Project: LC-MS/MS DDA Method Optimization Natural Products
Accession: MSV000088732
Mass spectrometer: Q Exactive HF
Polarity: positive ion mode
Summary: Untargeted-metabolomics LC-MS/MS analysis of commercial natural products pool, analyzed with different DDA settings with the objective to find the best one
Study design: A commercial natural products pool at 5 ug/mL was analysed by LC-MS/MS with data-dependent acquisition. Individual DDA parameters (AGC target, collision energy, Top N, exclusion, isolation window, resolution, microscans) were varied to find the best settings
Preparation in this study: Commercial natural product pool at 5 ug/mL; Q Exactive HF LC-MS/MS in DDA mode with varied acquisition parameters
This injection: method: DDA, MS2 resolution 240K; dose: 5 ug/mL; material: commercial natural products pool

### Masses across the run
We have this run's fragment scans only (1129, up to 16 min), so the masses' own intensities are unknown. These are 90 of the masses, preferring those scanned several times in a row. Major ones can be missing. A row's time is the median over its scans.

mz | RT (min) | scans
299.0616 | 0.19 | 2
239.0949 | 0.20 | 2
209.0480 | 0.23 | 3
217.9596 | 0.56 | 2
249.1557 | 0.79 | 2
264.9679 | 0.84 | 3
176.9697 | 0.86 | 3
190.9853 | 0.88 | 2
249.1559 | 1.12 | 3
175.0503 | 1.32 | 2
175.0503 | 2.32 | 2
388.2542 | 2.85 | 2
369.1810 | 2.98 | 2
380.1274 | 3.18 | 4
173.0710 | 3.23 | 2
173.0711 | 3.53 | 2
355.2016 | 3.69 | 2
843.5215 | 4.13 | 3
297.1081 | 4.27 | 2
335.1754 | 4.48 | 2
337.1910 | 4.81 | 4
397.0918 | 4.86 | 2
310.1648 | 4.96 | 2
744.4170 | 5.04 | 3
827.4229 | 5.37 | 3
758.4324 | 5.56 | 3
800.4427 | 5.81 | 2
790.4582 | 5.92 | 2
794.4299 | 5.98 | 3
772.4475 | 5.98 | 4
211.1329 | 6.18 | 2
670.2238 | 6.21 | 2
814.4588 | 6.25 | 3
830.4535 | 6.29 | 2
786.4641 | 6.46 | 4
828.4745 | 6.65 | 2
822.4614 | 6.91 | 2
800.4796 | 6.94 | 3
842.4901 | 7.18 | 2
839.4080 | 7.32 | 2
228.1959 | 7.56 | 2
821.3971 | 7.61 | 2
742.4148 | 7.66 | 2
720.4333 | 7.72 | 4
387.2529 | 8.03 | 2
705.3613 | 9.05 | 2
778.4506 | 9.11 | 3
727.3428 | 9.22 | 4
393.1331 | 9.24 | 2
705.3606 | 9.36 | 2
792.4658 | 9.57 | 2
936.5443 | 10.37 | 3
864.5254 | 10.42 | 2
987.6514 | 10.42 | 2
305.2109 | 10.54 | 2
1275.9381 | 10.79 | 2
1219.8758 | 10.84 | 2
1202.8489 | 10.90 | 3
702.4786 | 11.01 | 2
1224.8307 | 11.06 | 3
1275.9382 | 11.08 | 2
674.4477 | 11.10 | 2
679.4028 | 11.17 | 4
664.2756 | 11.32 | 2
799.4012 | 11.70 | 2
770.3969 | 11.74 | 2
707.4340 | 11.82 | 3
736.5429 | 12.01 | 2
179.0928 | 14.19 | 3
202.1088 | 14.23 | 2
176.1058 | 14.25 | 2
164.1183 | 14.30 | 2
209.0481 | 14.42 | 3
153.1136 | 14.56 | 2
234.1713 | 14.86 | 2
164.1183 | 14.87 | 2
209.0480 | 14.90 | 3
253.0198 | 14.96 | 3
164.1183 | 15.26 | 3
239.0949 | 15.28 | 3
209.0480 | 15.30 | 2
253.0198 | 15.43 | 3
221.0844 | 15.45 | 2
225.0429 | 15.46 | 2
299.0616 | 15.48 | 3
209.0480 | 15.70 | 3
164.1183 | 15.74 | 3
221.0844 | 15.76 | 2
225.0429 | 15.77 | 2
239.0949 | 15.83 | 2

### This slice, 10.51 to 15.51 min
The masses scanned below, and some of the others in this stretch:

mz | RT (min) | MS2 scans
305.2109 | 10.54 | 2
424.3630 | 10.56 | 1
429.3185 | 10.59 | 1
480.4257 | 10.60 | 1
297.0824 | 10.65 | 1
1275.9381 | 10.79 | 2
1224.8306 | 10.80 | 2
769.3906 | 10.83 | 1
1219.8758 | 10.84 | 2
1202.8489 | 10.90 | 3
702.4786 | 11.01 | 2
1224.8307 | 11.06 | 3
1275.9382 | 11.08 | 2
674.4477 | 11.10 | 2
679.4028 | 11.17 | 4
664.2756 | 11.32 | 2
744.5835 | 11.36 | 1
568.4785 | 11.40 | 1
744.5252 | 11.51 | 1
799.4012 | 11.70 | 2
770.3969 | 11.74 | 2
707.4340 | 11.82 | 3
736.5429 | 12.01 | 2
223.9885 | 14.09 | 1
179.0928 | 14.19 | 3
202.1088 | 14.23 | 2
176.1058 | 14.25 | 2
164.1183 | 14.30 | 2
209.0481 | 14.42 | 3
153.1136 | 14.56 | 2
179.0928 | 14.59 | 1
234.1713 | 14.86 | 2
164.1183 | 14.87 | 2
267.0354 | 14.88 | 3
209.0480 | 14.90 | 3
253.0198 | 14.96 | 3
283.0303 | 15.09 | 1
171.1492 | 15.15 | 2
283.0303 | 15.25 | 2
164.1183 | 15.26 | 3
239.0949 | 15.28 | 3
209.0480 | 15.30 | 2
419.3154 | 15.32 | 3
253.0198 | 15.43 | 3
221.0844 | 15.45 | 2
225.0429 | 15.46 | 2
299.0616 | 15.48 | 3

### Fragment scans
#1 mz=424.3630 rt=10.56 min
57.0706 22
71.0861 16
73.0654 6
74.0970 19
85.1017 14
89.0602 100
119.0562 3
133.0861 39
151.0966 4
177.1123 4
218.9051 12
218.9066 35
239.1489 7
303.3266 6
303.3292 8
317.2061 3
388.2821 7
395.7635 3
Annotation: Likely Laureth-5, CCCCCCCCCCCCOCCOCCOCCOCCOCCO or a close isomer (C22H46O6, [M+NH4]+).
Assigned peaks: 57.0706 C4H9+; 71.0861 C5H11+; 73.0654 C4H9O+; 85.1017 C6H13+; 239.1489 C10H23O6+
Candidates for C22H46O6 [M+NH4]+, with the chance of each: 0.45 Laureth-5, CCCCCCCCCCCCOCCOCCOCCOCCOCCO; 0.04 CCCCCCCCOCCOCCOCCOCCOCCOCCCC; 0.51 not listed

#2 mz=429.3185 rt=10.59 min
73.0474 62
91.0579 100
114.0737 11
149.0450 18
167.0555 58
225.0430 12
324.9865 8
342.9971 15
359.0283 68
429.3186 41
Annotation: Comes out with scan 1, and together they fit one molecule, C22H46O6, as [M+NH4]+ there and [M+Na]+ here. Without that clue: Reads as siloxane background ion.

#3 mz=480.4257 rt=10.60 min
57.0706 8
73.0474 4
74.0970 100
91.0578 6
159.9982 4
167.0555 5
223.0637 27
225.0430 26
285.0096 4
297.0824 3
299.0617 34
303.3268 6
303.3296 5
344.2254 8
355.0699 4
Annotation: Best ion formula, uncertain: C26H58NO6+. This spectrum alone may not be enough to confirm it.
Assigned peaks: 57.0706 C4H9+; 167.0555 C5H11O6+

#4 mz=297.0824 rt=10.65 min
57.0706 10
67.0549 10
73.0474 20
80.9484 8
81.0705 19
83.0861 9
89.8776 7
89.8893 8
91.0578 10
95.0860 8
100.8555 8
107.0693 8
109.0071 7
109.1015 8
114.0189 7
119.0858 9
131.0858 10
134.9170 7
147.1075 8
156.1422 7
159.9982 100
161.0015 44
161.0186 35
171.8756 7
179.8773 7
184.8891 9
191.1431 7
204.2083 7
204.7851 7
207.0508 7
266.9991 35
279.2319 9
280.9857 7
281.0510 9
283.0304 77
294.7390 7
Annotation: Fragments with one fitting formula: 114.0189 C4H4NO3+, 95.0860 C7H11+. Formula: undetermined. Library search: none.

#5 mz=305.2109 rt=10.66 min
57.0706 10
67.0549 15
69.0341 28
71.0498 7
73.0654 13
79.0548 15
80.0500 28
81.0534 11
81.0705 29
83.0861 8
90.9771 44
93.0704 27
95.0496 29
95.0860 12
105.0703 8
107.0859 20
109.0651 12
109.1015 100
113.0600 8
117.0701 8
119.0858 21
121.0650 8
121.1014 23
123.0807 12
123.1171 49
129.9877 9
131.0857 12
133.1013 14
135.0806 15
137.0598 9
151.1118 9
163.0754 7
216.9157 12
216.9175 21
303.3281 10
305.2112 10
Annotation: Ion C19H29O3+, likely [M+H]+ of C19H28O3; structure open.
Assigned peaks: 57.0706 C4H9+; 67.0549 C5H7+; 69.0341 C4H5O+; 71.0498 C4H7O+; 73.0654 C4H9O+; 79.0548 C6H7+; 81.0705 C6H9+; 83.0861 C6H11+; 93.0704 C7H9+; 95.0496 C6H7O+; 95.0860 C7H11+; 105.0703 C8H9+; 107.0859 C8H11+; 109.0651 C7H9O+; 109.1015 C8H13+; 113.0600 C6H9O2+; 117.0701 C9H9+; 119.0858 C9H11+; 121.0650 C8H9O+; 121.1014 C9H13+; 123.0807 C8H11O+; 123.1171 C9H15+; 131.0857 C10H11+; 133.1013 C10H13+; 135.0806 C9H11O+; 137.0598 C8H9O2+; 151.1118 C10H15O+; 163.0754 C10H11O2+; 305.2112 C19H29O3+ precursor

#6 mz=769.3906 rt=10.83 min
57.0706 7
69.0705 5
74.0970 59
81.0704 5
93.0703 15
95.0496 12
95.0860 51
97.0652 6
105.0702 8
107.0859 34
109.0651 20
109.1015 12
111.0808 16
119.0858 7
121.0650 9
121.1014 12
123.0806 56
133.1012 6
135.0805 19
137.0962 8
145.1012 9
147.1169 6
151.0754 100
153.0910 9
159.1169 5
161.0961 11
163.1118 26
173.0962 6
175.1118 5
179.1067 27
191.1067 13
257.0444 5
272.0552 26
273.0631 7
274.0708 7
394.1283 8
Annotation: Ion C41H57N2O12+, likely [M+H]+ of C41H56N2O12; structure open.
Assigned peaks: 57.0706 C4H9+; 69.0705 C5H9+; 74.0970 C4H12N+; 81.0704 C6H9+; 93.0703 C7H9+; 95.0496 C6H7O+; 95.0860 C7H11+; 97.0652 C6H9O+; 105.0702 C8H9+; 107.0859 C8H11+; 109.0651 C7H9O+; 109.1015 C8H13+; 111.0808 C7H11O+; 119.0858 C9H11+; 121.0650 C8H9O+; 121.1014 C9H13+; 123.0806 C8H11O+; 133.1012 C10H13+; 135.0805 C9H11O+; 137.0962 C9H13O+; 145.1012 C11H13+; 147.1169 C11H15+; 151.0754 C9H11O2+; 153.0910 C9H13O2+; 159.1169 C12H15+; 161.0961 C11H13O+; 163.1118 C11H15O+; 173.0962 C12H13O+; 175.1118 C12H15O+; 179.1067 C11H15O2+; 191.1067 C12H15O2+; 257.0444 C14H9O5+; 272.0552 C14H10NO5+; 274.0708 C14H12NO5+; 394.1283 C22H20NO6+
Candidates for C41H56N2O12 [M+H]+, with the chance of each: 0.29 CCN(CC)C(=O)COc1cc2c(O)c3c(O)c(C)c4c(c13)C(=O)C(C)(OC=CC(OC)C(C)C(O)C(C)C(O)C(C)C(O)C(C)C=CC=C(C)C(=O)N2)O4; 0.07 CCCNCc1c2c(O)c3c(O)c(C)c4c(c3c1O)C(=O)C(C)(OC=CC(OC)C(C)C(OC(C)=O)C(C)C(O)C(C)C(O)C(C)C=CC=C(C)C(=O)N2)O4; 0.64 not listed

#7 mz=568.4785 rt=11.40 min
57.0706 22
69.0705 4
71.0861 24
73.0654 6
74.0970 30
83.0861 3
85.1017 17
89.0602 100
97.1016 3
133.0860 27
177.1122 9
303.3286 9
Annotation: Composition C30H66NO8+; not identified further. Likely class: Organooxygen compounds.
Assigned peaks: 57.0706 C4H9+; 69.0705 C5H9+; 71.0861 C5H11+; 73.0654 C4H9O+; 85.1017 C6H13+

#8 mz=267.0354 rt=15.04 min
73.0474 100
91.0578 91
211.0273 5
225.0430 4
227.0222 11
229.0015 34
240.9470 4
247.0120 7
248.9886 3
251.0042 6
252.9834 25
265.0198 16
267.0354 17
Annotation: Reads as inorganic or metal-containing ion. This scan alone may not settle the call.

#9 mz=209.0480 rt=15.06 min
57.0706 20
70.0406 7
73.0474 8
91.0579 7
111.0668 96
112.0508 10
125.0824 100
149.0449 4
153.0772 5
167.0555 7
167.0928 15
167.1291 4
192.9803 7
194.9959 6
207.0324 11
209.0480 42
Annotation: Fragments with one fitting formula: 111.0668 C4H7N4+. Formula: undetermined. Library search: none.

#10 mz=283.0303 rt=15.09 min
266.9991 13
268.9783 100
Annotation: Reads as inorganic or metal-containing ion.

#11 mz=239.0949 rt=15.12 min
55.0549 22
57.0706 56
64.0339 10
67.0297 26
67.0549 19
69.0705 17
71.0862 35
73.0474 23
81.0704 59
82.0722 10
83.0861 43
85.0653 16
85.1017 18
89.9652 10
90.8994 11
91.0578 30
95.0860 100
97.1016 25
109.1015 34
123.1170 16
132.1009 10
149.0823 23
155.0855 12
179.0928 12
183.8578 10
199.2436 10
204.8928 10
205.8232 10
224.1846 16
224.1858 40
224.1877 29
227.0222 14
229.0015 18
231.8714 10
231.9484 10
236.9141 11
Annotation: Fragments with one fitting formula: 149.0823 C7H9N4+, 123.1170 C9H15+, 109.1015 C8H13+, 97.1016 C7H13+, 95.0860 C7H11+, 85.0653 C5H9O+. Formula: undetermined. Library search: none.

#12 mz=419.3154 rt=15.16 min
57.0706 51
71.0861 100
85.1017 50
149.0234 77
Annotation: Ion C26H43O4+, likely [M+H]+ of C26H42O4; structure open. Likely class: Benzene and substituted derivatives.
Assigned peaks: 57.0706 C4H9+; 71.0861 C5H11+; 85.1017 C6H13+; 149.0234 C8H5O3+

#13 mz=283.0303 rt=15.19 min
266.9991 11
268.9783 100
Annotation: Reads as inorganic or metal-containing ion.

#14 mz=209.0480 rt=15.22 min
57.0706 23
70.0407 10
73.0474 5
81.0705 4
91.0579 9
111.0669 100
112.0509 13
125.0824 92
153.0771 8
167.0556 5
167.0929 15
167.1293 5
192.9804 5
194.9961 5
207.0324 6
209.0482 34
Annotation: Fragments with one fitting formula: 111.0669 C4H7N4+. Formula: undetermined. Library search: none.

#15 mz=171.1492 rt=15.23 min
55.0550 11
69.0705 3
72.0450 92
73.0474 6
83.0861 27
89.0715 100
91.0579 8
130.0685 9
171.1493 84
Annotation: Ion C9H19N2O+, likely [M+H]+ of C9H18N2O; structure open.
Assigned peaks: 55.0550 C4H7+; 72.0450 C3H6NO+ (C6H13N lost); 83.0861 C6H11+ (C3H8N2O lost); 89.0715 C3H9N2O+ (C6H10 lost); 171.1493 C9H19N2O+ precursor
Candidates for C9H18N2O [M+H]+, with the chance of each: 0.15 3-Cyclohexyl-1,1-dimethylurea, CN(C)C(=O)NC1CCCCC1; 0.85 not listed

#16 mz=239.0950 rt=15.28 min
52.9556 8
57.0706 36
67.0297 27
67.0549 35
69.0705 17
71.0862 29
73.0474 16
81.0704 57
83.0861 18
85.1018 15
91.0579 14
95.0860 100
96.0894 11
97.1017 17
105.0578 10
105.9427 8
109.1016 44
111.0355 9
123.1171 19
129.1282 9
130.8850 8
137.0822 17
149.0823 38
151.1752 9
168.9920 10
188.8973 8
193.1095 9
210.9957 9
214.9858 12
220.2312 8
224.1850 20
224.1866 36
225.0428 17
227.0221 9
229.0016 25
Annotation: Fragments with one fitting formula: 149.0823 C7H9N4+, 137.0822 C6H9N4+, 123.1171 C9H15+, 109.1016 C8H13+, 97.1017 C7H13+, 95.0860 C7H11+. Formula: undetermined. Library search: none.

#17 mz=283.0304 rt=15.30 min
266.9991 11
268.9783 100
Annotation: Reads as inorganic or metal-containing ion.

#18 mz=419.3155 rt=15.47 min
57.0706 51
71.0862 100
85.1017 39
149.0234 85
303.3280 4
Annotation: Ion C26H43O4+, likely [M+H]+ of C26H42O4; structure open. Likely class: Benzene and substituted derivatives.
Assigned peaks: 57.0706 C4H9+; 71.0862 C5H11+; 85.1017 C6H13+; 149.0234 C8H5O3+

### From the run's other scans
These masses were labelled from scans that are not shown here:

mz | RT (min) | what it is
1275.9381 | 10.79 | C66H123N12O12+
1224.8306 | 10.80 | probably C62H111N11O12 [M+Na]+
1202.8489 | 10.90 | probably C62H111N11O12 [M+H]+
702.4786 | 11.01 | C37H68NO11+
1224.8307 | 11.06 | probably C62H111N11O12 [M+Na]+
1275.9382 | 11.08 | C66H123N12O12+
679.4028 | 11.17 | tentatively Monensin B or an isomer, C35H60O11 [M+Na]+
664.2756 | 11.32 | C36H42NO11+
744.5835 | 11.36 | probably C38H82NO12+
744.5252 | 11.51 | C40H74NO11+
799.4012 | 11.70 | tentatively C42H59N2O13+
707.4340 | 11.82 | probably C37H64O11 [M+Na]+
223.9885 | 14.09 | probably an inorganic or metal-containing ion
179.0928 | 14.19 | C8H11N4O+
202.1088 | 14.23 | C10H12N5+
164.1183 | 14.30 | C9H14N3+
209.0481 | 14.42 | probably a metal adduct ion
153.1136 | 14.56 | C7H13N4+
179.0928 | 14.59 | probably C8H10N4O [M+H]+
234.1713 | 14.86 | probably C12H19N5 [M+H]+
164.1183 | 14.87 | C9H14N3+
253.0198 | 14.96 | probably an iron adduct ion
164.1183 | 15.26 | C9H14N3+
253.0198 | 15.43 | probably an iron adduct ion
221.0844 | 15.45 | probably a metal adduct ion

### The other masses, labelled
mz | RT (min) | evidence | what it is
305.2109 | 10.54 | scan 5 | probably C19H28O3 [M+H]+
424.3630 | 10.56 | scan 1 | likely Laureth-5 or an isomer, C22H46O6 [M+NH4]+, usually a lab contaminant
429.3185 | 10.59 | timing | probably [M+Na]+ of the molecule that gives 424.3630 (likely Laureth-5 or an isomer), usually a lab contaminant
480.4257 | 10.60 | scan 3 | tentatively C26H58NO6+
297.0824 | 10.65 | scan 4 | unknown
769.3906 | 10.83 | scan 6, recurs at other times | probably C41H56N2O12 [M+H]+ (perhaps background, or a peak's tail)
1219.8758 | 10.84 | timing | probably [M+NH4]+ of the molecule that gives 1202.8489 (C62H111N11O12)
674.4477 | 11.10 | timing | probably [M+NH4]+ of the molecule that gives 679.4028 (tentatively Monensin B or an isomer)
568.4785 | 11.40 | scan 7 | C30H66NO8+
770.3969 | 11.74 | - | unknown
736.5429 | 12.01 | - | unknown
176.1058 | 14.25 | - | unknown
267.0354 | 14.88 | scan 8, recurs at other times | probably an inorganic or metal-containing ion (perhaps background, or a peak's tail)
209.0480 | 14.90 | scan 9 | unknown
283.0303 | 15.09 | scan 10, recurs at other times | probably an inorganic or metal-containing ion (perhaps background, or a peak's tail)
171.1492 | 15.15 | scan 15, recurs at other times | probably C9H18N2O [M+H]+ (perhaps background, or a peak's tail)
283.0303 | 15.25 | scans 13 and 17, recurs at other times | probably an inorganic or metal-containing ion (perhaps background, or a peak's tail)
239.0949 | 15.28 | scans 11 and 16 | unknown
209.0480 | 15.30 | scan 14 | unknown
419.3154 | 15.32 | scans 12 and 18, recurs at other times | probably C26H42O4 [M+H]+ (perhaps background, or a peak's tail)
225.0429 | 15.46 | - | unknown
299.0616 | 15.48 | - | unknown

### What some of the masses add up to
- At 10.56 min, 2 masses probably come from one molecule, likely Laureth-5 or an isomer (C22H46O6), usually a lab contaminant: 424.3630 [M+NH4]+ and 429.3185 [M+Na]+.
- At 10.90 min, 2 masses probably come from one molecule, C62H111N11O12: 1202.8489 [M+H]+ and 1219.8758 [M+NH4]+.
- At 11.17 min, 2 masses probably come from one molecule, tentatively Monensin B or an isomer (C35H60O11): 679.4028 [M+Na]+ and 674.4477 [M+NH4]+.